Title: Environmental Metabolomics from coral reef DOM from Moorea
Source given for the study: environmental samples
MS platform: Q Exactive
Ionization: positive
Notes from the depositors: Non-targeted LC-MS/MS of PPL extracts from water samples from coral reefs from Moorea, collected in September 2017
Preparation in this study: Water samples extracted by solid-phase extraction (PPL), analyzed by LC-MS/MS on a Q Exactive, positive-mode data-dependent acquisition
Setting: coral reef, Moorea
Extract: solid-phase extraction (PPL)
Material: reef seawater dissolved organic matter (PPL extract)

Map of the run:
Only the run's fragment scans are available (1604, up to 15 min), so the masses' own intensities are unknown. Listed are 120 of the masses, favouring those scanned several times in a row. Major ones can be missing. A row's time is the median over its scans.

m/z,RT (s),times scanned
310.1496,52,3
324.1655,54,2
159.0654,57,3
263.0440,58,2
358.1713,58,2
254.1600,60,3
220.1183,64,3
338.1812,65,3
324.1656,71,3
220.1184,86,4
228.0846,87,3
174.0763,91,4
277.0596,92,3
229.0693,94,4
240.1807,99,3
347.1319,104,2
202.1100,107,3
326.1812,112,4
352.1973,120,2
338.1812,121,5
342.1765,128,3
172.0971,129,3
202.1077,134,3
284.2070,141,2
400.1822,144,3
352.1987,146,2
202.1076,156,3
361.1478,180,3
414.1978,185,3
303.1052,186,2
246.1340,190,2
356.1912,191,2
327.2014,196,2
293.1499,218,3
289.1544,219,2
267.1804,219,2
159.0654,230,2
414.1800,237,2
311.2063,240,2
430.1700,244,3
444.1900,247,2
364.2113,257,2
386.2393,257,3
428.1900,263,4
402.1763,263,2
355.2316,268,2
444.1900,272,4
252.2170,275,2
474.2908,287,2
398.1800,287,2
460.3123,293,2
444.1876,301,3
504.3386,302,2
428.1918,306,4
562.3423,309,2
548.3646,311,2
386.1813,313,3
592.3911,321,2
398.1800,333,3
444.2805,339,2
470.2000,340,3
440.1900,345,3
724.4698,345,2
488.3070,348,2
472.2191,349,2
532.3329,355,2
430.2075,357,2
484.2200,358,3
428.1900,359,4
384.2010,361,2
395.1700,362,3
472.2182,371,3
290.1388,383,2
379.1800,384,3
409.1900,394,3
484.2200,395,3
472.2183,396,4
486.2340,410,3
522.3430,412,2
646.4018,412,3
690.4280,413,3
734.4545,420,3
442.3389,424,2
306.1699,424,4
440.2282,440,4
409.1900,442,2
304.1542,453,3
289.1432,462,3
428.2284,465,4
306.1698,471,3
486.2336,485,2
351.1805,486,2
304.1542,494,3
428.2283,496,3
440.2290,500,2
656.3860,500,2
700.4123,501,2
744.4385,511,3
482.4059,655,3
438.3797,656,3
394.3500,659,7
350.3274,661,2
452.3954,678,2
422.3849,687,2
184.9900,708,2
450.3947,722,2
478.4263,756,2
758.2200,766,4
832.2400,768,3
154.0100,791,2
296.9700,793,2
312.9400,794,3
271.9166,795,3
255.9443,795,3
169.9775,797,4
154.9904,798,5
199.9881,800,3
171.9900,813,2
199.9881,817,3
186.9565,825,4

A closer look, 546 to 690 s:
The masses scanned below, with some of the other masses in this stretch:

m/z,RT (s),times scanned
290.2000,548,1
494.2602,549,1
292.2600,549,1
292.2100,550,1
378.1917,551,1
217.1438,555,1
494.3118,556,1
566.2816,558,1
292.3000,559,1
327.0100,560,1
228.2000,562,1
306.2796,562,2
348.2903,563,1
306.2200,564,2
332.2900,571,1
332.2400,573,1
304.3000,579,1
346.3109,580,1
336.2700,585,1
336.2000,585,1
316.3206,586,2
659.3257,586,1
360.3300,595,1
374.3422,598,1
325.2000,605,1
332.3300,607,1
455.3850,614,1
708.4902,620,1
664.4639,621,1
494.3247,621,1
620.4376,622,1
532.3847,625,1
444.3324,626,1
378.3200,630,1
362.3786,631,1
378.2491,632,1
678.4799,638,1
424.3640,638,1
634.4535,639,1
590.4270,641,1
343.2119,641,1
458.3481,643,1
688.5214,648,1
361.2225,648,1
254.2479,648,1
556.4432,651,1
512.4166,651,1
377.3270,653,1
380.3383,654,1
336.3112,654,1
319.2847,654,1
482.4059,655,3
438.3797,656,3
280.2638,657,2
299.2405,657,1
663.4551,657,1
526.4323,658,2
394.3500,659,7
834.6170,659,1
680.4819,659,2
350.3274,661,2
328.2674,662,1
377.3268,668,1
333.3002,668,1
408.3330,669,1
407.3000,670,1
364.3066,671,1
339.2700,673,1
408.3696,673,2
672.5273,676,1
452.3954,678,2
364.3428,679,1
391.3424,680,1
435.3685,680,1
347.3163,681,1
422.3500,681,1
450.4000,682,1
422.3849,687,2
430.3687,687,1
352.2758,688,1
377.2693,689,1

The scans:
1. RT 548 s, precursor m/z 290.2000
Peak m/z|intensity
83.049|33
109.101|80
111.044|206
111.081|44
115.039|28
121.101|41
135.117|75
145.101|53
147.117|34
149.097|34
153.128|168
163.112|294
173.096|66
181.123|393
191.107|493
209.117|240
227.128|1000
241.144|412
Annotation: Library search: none. No formula scored well. Low-mass fragments fit 153.128 C10H17O+, 109.101 C8H13+.

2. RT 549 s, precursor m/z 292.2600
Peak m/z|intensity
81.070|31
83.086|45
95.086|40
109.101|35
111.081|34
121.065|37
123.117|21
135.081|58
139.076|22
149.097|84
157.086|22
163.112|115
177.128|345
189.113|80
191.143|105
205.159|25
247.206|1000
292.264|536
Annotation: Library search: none. No formula scored well.

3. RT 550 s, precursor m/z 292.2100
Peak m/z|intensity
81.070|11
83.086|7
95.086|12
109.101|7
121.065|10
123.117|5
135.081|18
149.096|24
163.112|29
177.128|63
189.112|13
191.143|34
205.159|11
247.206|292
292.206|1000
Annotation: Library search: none. No formula scored well.

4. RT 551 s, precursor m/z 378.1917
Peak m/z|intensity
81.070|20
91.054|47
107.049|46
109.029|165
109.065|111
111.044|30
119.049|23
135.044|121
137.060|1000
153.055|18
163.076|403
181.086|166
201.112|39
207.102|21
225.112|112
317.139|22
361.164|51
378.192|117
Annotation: Ion formula C20H28NO6+; adduct and structure open. Estimated probability 1.00. Likely class: Organooxygen compounds.
Peak formulas, by exact mass:
91.054 C7H7+
107.049 C7H7O+
109.029 C6H5O2+
109.065 C7H9O+
135.044 C8H7O2+
137.060 C8H9O2+
163.076 C10H11O2+
181.086 C10H13O3+
225.112 C12H17O4+
361.164 C20H25O6+ loss of NH3
378.192 C20H28NO6+ precursor

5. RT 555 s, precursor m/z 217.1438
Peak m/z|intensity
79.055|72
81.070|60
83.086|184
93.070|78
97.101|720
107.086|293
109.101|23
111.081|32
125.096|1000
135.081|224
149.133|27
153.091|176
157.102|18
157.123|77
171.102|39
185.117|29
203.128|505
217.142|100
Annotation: Likely Dimethyl azelate, COC(=O)CCCCCCCC(=O)OC (C11H20O4, [M+H]+). Estimated probability 0.71. Likely class: Fatty Acyls.
Candidates for C11H20O4 [M+H]+, with the chance of each:
Dimethyl azelate, COC(=O)CCCCCCCC(=O)OC 0.71
10-Methoxy-10-oxodecanoic acid, COC(=O)CCCCCCCCC(=O)O 0.04
other 0.25
Peak formulas, by exact mass:
79.055 C6H7+
81.070 C6H9+
83.086 C6H11+
93.070 C7H9+
97.101 C7H13+
107.086 C8H11+
125.096 C8H13O+ loss of C3H8O3
135.081 C9H11O+
153.091 C9H13O2+
157.123 C9H17O2+ (piece *CCCCCCCC(=O)OC)
203.128 C10H19O4+ loss of CH2
217.142 C11H21O4+ precursor

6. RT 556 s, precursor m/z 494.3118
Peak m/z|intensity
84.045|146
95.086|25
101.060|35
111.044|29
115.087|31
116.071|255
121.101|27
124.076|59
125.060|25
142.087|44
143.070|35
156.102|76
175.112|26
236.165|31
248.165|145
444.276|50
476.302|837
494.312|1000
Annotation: Ion formula C27H44NO7+; adduct and structure open. Estimated probability 1.00.
Peak formulas, by exact mass:
84.045 C4H6NO+
101.060 C5H9O2+
116.071 C5H10NO2+
124.076 C7H10NO+
142.087 C7H12NO2+
143.070 C7H11O3+
156.102 C8H14NO2+
248.165 C15H22NO2+
444.276 C26H38NO5+
476.302 C27H42NO6+ loss of H2O
494.312 C27H44NO7+ precursor

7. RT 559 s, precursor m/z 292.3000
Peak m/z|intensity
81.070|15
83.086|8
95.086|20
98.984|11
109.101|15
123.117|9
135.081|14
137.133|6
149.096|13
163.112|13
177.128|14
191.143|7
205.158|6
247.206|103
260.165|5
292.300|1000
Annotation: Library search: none. No formula scored well. Low-mass fragments fit 137.133 C10H17+, 123.117 C9H15+, 109.101 C8H13+, 95.086 C7H11+, 83.086 C6H11+, 81.070 C6H9+.

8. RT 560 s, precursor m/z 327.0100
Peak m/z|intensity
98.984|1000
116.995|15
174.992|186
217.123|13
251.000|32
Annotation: Ion formula probably C9H19Cl3O4P+. Estimated probability 0.80.
Candidates for C9H18Cl3O4P [M+H]+, with the chance of each:
Tris(2-chloropropyl) phosphate, CC(Cl)COP(=O)(OCC(C)Cl)OCC(C)Cl 0.39
Tris(1-chloro-2-propyl)phosphate, CC(CCl)OP(=O)(OC(C)CCl)OC(C)CCl 0.17
bis(1-chloropropan-2-yl) 2-chloropropyl phosphate, CC(Cl)COP(=O)(OC(C)CCl)OC(C)CCl 0.06
1-chloropropan-2-yl bis(2-chloropropyl) phosphate, CC(Cl)COP(=O)(OCC(C)Cl)OC(C)CCl 0.04
Tris(3-chloropropyl) phosphate, O=P(OCCCCl)(OCCCCl)OCCCCl 0.04
other 0.30

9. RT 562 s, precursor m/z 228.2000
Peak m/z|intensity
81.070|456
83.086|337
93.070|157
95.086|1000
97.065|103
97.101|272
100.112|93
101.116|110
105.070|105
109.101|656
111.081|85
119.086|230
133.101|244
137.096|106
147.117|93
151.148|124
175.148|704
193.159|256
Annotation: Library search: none. No formula scored well.

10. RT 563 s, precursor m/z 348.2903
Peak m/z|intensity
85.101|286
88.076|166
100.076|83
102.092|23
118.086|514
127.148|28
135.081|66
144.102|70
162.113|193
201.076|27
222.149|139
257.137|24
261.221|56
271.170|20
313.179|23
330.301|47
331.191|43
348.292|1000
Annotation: Ion formula C22H38NO2+; adduct and structure open. Estimated probability 0.97. Likely class: Benzene and substituted derivatives. A better scan would help confirm this.
Peak formulas, by exact mass:
85.101 C6H13+
88.076 C4H10NO+
100.076 C5H10NO+
102.092 C5H12NO+
118.086 C5H12NO2+
127.148 C9H19+
135.081 C9H11O+
144.102 C7H14NO2+
222.149 C13H20NO2+
261.221 C18H29O+ loss of C4H9NO
348.292 C22H38NO2+ precursor

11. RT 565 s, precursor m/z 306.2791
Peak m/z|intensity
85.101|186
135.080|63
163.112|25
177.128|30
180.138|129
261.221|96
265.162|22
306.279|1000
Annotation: Ion C20H36NO+, likely [M+H]+ of C20H35NO; structure open. Estimated probability 0.80. Likely class: Benzene and substituted derivatives.
Peak formulas, by exact mass:
85.101 C6H13+
135.080 C9H11O+
163.112 C11H15O+
177.128 C12H17O+
180.138 C11H18NO+
261.221 C18H29O+ loss of C2H7N
306.279 C20H36NO+ precursor

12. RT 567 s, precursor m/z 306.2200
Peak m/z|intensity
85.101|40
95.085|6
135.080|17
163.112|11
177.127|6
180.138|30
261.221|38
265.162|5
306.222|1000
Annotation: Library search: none. No formula scored well. Low-mass fragments fit 95.085 C7H11+, 85.101 C6H13+.

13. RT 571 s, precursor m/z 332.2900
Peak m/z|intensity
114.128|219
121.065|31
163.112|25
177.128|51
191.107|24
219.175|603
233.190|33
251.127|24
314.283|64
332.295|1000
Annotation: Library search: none. No formula scored well. Low-mass fragments fit 121.065 C8H9O+, 114.128 C7H16N+.

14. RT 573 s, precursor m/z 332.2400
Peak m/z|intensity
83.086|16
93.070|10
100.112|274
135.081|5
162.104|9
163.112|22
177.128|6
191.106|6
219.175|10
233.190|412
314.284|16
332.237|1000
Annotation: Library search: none. No formula scored well. Low-mass fragments fit 100.112 C6H14N+.

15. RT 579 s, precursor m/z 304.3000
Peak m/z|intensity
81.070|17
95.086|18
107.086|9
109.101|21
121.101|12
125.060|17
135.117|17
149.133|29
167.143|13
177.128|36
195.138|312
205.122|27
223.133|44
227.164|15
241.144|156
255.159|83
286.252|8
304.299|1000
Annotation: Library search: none. No formula scored well. Low-mass fragments fit 149.133 C11H17+, 135.117 C10H15+, 109.101 C8H13+, 95.086 C7H11+, 81.070 C6H9+.

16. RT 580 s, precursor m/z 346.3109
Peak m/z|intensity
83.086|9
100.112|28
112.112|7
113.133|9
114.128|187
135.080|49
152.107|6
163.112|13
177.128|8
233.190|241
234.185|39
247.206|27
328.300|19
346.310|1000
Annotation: Ion C23H40NO+, likely [M+H]+ of C23H39NO; structure open. Estimated probability 0.74.
Peak formulas, by exact mass:
100.112 C6H14N+
114.128 C7H16N+
135.080 C9H11O+
163.112 C11H15O+
233.190 C16H25O+
234.185 C15H24NO+
247.206 C17H27O+ loss of C6H13N
328.300 C23H38N+ loss of H2O
346.310 C23H40NO+ precursor

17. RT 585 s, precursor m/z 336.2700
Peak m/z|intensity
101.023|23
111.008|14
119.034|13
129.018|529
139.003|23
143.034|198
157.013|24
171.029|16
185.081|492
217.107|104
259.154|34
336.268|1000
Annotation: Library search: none. No formula scored well. Low-mass fragments fit 129.018 C5H5O4+.

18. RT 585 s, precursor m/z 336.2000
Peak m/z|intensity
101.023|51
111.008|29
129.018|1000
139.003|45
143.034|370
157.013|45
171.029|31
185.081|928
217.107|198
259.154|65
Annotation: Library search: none. No formula scored well. Low-mass fragments fit 129.018 C5H5O4+, 101.023 C4H5O3+.

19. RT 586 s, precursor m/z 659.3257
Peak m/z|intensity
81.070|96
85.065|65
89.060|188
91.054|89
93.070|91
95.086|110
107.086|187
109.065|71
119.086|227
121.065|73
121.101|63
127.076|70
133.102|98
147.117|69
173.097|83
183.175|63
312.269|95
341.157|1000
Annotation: Ion C30H52NaO14+, likely [2M+Na]+ of C15H26O7; structure open. Estimated probability 0.87. Likely class: Carboxylic acids and derivatives. This ion alone may not settle the call.
Peak formulas, by exact mass:
81.070 C6H9+
85.065 C5H9O+
89.060 C4H9O2+
91.054 C7H7+
93.070 C7H9+
95.086 C7H11+
107.086 C8H11+
109.065 C7H9O+
119.086 C9H11+
121.065 C8H9O+
121.101 C9H13+
127.076 C7H11O2+
133.102 C10H13+
147.117 C11H15+
173.097 C12H13O+
183.175 C12H23O+
341.157 C15H26NaO7+

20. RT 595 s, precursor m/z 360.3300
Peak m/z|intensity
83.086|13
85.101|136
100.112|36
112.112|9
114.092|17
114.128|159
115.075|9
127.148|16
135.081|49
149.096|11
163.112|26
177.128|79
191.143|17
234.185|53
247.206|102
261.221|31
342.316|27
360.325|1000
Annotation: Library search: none. No formula scored well. Low-mass fragments fit 149.096 C10H13O+, 135.081 C9H11O+, 127.148 C9H19+, 115.075 C6H11O2+, 114.128 C7H16N+, 114.092 C6H12NO+, 112.112 C7H14N+, 100.112 C6H14N+, 85.101 C6H13+, 83.086 C6H11+.

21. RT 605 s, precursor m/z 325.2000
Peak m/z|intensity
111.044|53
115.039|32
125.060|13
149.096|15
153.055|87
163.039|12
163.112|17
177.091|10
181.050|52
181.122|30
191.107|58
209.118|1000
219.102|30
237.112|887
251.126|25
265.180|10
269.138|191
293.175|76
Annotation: Ion C18H29O5+, likely [M+H]+ of C18H28O5; structure open. Estimated probability 0.84.
Peak formulas, by exact mass:
111.044 C6H7O2+
153.055 C8H9O3+
181.050 C9H9O4+
191.107 C12H15O2+
209.118 C12H17O3+
237.112 C13H17O4+ loss of C5H12O
269.138 C14H21O5+ loss of C4H8
293.175 C17H25O4+ loss of CH4O

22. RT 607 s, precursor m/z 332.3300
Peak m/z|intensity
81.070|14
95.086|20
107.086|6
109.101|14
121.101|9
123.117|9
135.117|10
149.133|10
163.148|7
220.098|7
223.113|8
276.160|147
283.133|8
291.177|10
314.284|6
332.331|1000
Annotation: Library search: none. No formula scored well. Low-mass fragments fit 149.133 C11H17+, 135.117 C10H15+, 123.117 C9H15+, 121.101 C9H13+, 109.101 C8H13+, 95.086 C7H11+, 81.070 C6H9+.

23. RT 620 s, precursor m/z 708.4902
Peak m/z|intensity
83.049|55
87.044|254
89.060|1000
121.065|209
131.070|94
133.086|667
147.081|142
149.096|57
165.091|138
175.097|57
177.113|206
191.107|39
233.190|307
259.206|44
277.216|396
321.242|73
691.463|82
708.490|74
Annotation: Tentatively Octoxynol-11, CC(C)(C)CC(C)(C)c1ccc(OCCOCCOCCOCCOCCOCCOCCOCCOCCOCCOCCO)cc1 (C36H66O12, [M+NH4]+). Estimated probability 0.58.
Candidates for C36H66O12 [M+NH4]+, with the chance of each:
Octoxynol-11, CC(C)(C)CC(C)(C)c1ccc(OCCOCCOCCOCCOCCOCCOCCOCCOCCOCCOCCO)cc1 0.58
CCCCCCCCc1ccc(OCCOCCOCCOCCOCCOCCOCCOCCOCCOCCOCCO)cc1 0.08
other 0.34
Peak formulas, by exact mass:
83.049 C5H7O+
87.044 C4H7O2+
89.060 C4H9O2+
121.065 C8H9O+
131.070 C6H11O3+
133.086 C6H13O3+
147.081 C10H11O+
149.096 C10H13O+
165.091 C10H13O2+
175.097 C8H15O4+
177.113 C8H17O4+
233.190 C16H25O+
259.206 C18H27O+
277.216 C18H29O2+
321.242 C20H33O3+
691.463 C36H67O12+ loss of NH3
708.490 C36H70NO12+ precursor

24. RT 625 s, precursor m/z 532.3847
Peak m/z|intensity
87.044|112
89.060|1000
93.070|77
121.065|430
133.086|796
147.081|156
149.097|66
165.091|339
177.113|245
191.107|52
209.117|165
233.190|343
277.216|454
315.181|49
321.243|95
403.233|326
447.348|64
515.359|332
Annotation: Likely CC(C)(C)CC(C)(C)c1ccc(OCCOCCOCCOCCOCCOCCOCCO)cc1 (C28H50O8, [M+NH4]+). Estimated probability 0.74. Likely class: Benzene and substituted derivatives.
Candidates for C28H50O8 [M+NH4]+, with the chance of each:
CC(C)(C)CC(C)(C)c1ccc(OCCOCCOCCOCCOCCOCCOCCO)cc1 0.74
other 0.26
Peak formulas, by exact mass:
87.044 C4H7O2+
93.070 C7H9+
121.065 C8H9O+
147.081 C10H11O+
149.097 C10H13O+
165.091 C10H13O2+
191.107 C12H15O2+
209.117 C12H17O3+
233.190 C16H25O+ (piece *CCOc1ccc(C(C)(C)CC(C)(C)C)cc1)
277.216 C18H29O2+ (piece *CCOCCOc1ccc(C(C)(C)CC(C)(C)C)cc1)
315.181 C16H27O6+
403.233 C20H35O8+ (piece *c1ccc(OCCOCCOCCOCCOCCOCCOCCO)cc1)
515.359 C28H51O8+ loss of NH3

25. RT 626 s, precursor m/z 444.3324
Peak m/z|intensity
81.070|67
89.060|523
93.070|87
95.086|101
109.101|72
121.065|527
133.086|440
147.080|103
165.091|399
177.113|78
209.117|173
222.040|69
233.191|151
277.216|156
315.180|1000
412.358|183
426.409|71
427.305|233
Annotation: Tentatively CC(C)(C)CC(C)(C)c1ccc(OCCOCCOCCOCCOCCO)cc1 or a related isomer (C24H42O6, [M+NH4]+). Estimated probability 0.52. Likely class: Benzene and substituted derivatives.
Candidates for C24H42O6 [M+NH4]+, with the chance of each:
CC(C)(C)CC(C)(C)c1ccc(OCCOCCOCCOCCOCCO)cc1 0.35
other 0.65
Peak formulas, by exact mass:
81.070 C6H9+
93.070 C7H9+
95.086 C7H11+
109.101 C8H13+
121.065 C8H9O+
147.080 C10H11O+
165.091 C10H13O2+
209.117 C12H17O3+
233.191 C16H25O+
315.180 C16H27O6+
427.305 C24H43O6+ loss of NH3

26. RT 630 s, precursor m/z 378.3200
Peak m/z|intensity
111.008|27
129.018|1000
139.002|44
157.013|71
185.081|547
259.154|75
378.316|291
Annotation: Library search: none. No formula scored well. Low-mass fragments fit 157.013 C6H5O5+, 129.018 C5H5O4+.

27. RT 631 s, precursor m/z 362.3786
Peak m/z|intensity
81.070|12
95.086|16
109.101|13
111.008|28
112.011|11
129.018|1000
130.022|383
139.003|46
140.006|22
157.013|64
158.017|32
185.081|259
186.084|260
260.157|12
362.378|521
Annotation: Ion formula probably C25H48N+. A better scan would help confirm this. Some main peaks are unassigned, so the spectrum may be mixed.

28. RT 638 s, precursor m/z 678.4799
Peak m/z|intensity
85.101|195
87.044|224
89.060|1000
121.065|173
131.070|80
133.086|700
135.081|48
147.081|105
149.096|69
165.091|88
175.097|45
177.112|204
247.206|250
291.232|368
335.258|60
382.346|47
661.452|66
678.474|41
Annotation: Tentatively CCCCCCCCCc1ccc(OCCOCCOCCOCCOCCOCCOCCOCCOCCOCCO)cc1 or a related isomer (C35H64O11, [M+NH4]+). Estimated probability 0.52. Likely class: Phenol ethers.
Candidates for C35H64O11 [M+NH4]+, with the chance of each:
CCCCCCCCCc1ccc(OCCOCCOCCOCCOCCOCCOCCOCCOCCOCCO)cc1 0.18
CCCCCCC(C)(C)c1ccc(OCCOCCOCCOCCOCCOCCOCCOCCOCCOCCO)cc1 0.14
CC(C)CC(C)CC(C)c1ccc(OCCOCCOCCOCCOCCOCCOCCOCCOCCOCCO)cc1 0.06
other 0.62
Peak formulas, by exact mass:
85.101 C6H13+
87.044 C4H7O2+
89.060 C4H9O2+
121.065 C8H9O+
131.070 C6H11O3+
133.086 C6H13O3+
135.081 C9H11O+
147.081 C10H11O+
149.096 C10H13O+
165.091 C10H13O2+
175.097 C8H15O4+
177.112 C8H17O4+
247.206 C17H27O+
291.232 C19H31O2+
335.258 C21H35O3+
661.452 C35H65O11+ loss of NH3
678.474 C35H68NO11+ precursor

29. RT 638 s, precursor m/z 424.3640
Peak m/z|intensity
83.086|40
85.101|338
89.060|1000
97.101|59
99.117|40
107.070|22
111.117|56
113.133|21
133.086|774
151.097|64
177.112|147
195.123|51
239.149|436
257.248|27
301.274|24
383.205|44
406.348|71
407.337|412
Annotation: [M+NH4]+ of C22H46O6; probably Laureth-5, CCCCCCCCCCCCOCCOCCOCCOCCOCCO or a near isomer. Estimated probability 0.82. Likely class: Organooxygen compounds.
Peak formulas, by exact mass:
83.086 C6H11+
85.101 C6H13+
97.101 C7H13+
99.117 C7H15+
111.117 C8H15+
151.097 C6H15O4+
195.123 C8H19O5+
239.149 C10H23O6+
407.337 C22H47O6+ loss of NH3

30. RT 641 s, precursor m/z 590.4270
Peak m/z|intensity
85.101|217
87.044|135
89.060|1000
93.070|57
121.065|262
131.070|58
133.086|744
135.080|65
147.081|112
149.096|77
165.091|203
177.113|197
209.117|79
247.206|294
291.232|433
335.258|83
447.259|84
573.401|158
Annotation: Tentatively CCCCCCCCCc1ccc(OCCOCCOCCOCCOCCOCCOCCOCCO)cc1 or a related isomer (C31H56O9, [M+NH4]+). Estimated probability 0.52. Likely class: Phenol ethers.
Candidates for C31H56O9 [M+NH4]+, with the chance of each:
CCCCCCCCCc1ccc(OCCOCCOCCOCCOCCOCCOCCOCCO)cc1 0.30
CCCCCCC(C)(C)c1ccc(OCCOCCOCCOCCOCCOCCOCCOCCO)cc1 0.20
other 0.50
Peak formulas, by exact mass:
85.101 C6H13+
87.044 C4H7O2+
93.070 C7H9+
121.065 C8H9O+
131.070 C6H11O3+
135.080 C9H11O+
147.081 C10H11O+
149.096 C10H13O+
165.091 C10H13O2+
209.117 C12H17O3+
247.206 C17H27O+
291.232 C19H31O2+
447.259 C22H39O9+
573.401 C31H57O9+ loss of NH3

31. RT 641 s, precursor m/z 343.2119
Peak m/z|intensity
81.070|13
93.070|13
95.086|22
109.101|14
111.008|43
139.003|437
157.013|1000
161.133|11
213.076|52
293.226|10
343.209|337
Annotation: Tentatively tributyl (Z)-prop-1-ene-1,2,3-tricarboxylate, CCCCOC(=O)C=C(CC(=O)OCCCC)C(=O)OCCCC or a related isomer (C18H30O6, [M+H]+). Estimated probability 0.52. Likely class: Carboxylic acids and derivatives.
Peak formulas, by exact mass:
111.008 C5H3O3+
157.013 C6H5O5+
213.076 C10H13O5+
343.209 C18H31O6+ precursor

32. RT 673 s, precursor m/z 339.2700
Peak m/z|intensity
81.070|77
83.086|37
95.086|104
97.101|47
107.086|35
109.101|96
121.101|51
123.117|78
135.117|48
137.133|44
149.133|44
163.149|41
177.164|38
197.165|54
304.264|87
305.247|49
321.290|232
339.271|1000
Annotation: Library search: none. No formula scored well. Low-mass fragments fit 163.149 C12H19+, 149.133 C11H17+, 137.133 C10H17+, 135.117 C10H15+, 123.117 C9H15+, 121.101 C9H13+, 109.101 C8H13+, 107.086 C8H11+, 97.101 C7H13+, 95.086 C7H11+, 83.086 C6H11+, 81.070 C6H9+.

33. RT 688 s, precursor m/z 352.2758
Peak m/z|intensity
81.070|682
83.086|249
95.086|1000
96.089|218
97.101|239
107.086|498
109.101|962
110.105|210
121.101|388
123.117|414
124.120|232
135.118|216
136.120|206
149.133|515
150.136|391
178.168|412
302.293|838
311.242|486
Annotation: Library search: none. No formula scored well. Low-mass fragments fit 149.133 C11H17+, 123.117 C9H15+, 121.101 C9H13+, 109.101 C8H13+, 107.086 C8H11+, 97.101 C7H13+, 95.086 C7H11+, 83.086 C6H11+, 81.070 C6H9+.

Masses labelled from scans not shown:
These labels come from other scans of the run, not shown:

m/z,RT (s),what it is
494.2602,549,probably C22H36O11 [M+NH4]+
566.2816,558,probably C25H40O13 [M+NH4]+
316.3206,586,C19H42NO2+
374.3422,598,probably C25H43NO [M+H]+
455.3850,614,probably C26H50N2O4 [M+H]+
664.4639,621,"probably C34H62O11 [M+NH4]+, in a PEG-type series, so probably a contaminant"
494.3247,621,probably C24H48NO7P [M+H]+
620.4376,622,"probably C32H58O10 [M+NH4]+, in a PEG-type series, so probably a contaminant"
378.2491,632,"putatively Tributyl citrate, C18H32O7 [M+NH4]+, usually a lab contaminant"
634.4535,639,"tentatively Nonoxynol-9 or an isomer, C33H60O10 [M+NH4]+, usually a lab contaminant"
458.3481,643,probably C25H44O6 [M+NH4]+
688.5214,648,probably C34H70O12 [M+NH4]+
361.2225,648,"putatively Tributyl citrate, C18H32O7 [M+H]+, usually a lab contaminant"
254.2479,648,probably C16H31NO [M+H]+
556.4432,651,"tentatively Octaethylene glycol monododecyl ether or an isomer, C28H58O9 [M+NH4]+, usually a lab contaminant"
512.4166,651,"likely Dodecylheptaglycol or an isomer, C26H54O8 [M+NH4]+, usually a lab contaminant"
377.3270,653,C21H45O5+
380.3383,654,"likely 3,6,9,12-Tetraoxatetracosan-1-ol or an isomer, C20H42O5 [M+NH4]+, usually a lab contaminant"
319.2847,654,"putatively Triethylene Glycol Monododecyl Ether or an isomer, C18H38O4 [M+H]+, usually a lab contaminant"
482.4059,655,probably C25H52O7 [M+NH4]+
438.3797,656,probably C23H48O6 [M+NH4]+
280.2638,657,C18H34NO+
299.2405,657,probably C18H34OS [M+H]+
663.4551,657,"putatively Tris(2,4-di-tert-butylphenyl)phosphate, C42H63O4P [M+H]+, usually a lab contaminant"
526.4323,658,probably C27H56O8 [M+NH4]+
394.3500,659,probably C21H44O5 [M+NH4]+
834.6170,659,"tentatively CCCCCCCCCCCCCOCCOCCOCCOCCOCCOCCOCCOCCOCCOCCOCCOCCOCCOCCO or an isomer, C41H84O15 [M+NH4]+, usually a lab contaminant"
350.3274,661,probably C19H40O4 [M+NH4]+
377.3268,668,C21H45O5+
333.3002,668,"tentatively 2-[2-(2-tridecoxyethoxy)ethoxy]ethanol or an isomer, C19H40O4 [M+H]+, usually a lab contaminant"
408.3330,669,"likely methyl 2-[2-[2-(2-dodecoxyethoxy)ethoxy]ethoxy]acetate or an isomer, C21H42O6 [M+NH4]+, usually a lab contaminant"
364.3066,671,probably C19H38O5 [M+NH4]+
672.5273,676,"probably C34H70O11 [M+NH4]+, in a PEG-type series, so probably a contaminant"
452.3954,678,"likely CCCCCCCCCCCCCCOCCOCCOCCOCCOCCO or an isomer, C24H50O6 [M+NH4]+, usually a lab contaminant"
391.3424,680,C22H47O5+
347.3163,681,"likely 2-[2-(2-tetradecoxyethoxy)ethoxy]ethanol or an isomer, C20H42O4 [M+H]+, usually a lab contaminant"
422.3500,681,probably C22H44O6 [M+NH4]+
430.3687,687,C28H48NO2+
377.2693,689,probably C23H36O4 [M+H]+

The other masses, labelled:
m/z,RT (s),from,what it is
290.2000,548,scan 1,unknown
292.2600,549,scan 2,unknown
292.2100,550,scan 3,unknown
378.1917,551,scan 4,C20H28NO6+
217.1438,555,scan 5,"likely Dimethyl azelate, C11H20O4 [M+H]+"
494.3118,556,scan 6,C27H44NO7+
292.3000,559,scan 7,unknown
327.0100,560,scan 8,tentatively C9H19Cl3O4P+
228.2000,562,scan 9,unknown
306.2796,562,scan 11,probably C20H35NO [M+H]+
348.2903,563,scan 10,probably C22H38NO2+
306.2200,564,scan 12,unknown
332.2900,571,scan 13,unknown
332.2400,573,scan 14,unknown
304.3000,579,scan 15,unknown
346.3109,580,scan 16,probably C23H39NO [M+H]+
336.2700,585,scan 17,unknown
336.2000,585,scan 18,unknown
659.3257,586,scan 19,probably C15H26O7 [2M+Na]+
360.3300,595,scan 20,unknown
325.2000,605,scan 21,probably C18H28O5 [M+H]+
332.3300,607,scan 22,unknown
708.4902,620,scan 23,"tentatively Octoxynol-11, C36H66O12 [M+NH4]+, usually a lab contaminant"
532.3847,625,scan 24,"likely CC(C)(C)CC(C)(C)c1ccc(OCCOCCOCCOCCOCCOCCOCCO)cc1, C28H50O8 [M+NH4]+, usually a lab contaminant"
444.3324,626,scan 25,"tentatively CC(C)(C)CC(C)(C)c1ccc(OCCOCCOCCOCCOCCO)cc1 or an isomer, C24H42O6 [M+NH4]+, usually a lab contaminant"
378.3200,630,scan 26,unknown
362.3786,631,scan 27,tentatively C25H48N+ (the spectrum may be mixed)
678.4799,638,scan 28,"tentatively CCCCCCCCCc1ccc(OCCOCCOCCOCCOCCOCCOCCOCCOCCOCCO)cc1 or an isomer, C35H64O11 [M+NH4]+, usually a lab contaminant"
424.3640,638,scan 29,"likely Laureth-5 or an isomer, C22H46O6 [M+NH4]+, usually a lab contaminant"
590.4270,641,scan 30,"tentatively CCCCCCCCCc1ccc(OCCOCCOCCOCCOCCOCCOCCOCCO)cc1 or an isomer, C31H56O9 [M+NH4]+, usually a lab contaminant"
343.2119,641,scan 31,"tentatively tributyl (Z)-prop-1-ene-1,2,3-tricarboxylate or an isomer, C18H30O6 [M+H]+, usually a lab contaminant"
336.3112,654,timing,"probably [M+NH4]+ of the molecule that gives 319.2847 (putatively Triethylene Glycol Monododecyl Ether or an isomer), usually a lab contaminant"
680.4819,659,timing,"probably [M+NH4]+ of the molecule that gives 663.4551 (putatively Tris(2,4-di-tert-butylphenyl)phosphate), usually a lab contaminant"
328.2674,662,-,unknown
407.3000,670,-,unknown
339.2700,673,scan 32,unknown
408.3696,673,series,"probably a PEG-type polymer or detergent, one of a series 44.026 Da apart in neutral mass"
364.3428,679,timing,"probably [M+NH4]+ of the molecule that gives 347.3163 (likely 2-[2-(2-tetradecoxyethoxy)ethoxy]ethanol or an isomer), usually a lab contaminant"
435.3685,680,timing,"probably [M+H]+ of the molecule that gives 452.3954 (likely CCCCCCCCCCCCCCOCCOCCOCCOCCOCCO or an isomer), usually a lab contaminant"
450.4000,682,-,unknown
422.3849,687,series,"probably a PEG-type polymer or detergent, one of a series 44.026 Da apart in neutral mass"
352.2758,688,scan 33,unknown

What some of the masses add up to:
- At 654 s, 2 masses probably come from one molecule, putatively Triethylene Glycol Monododecyl Ether or an isomer (C18H38O4), usually a lab contaminant: 319.2847 [M+H]+ and 336.3112 [M+NH4]+.
- At 657 s, 2 masses probably come from one molecule, putatively Tris(2,4-di-tert-butylphenyl)phosphate (C42H63O4P), usually a lab contaminant: 663.4551 [M+H]+ and 680.4819 [M+NH4]+.
- At 678 s, 2 masses probably come from one molecule, likely CCCCCCCCCCCCCCOCCOCCOCCOCCOCCO or an isomer (C24H50O6), usually a lab contaminant: 452.3954 [M+NH4]+ and 435.3685 [M+H]+.
- At 681 s, 2 masses probably come from one molecule, likely 2-[2-(2-tetradecoxyethoxy)ethoxy]ethanol or an isomer (C20H42O4), usually a lab contaminant: 347.3163 [M+H]+ and 364.3428 [M+NH4]+.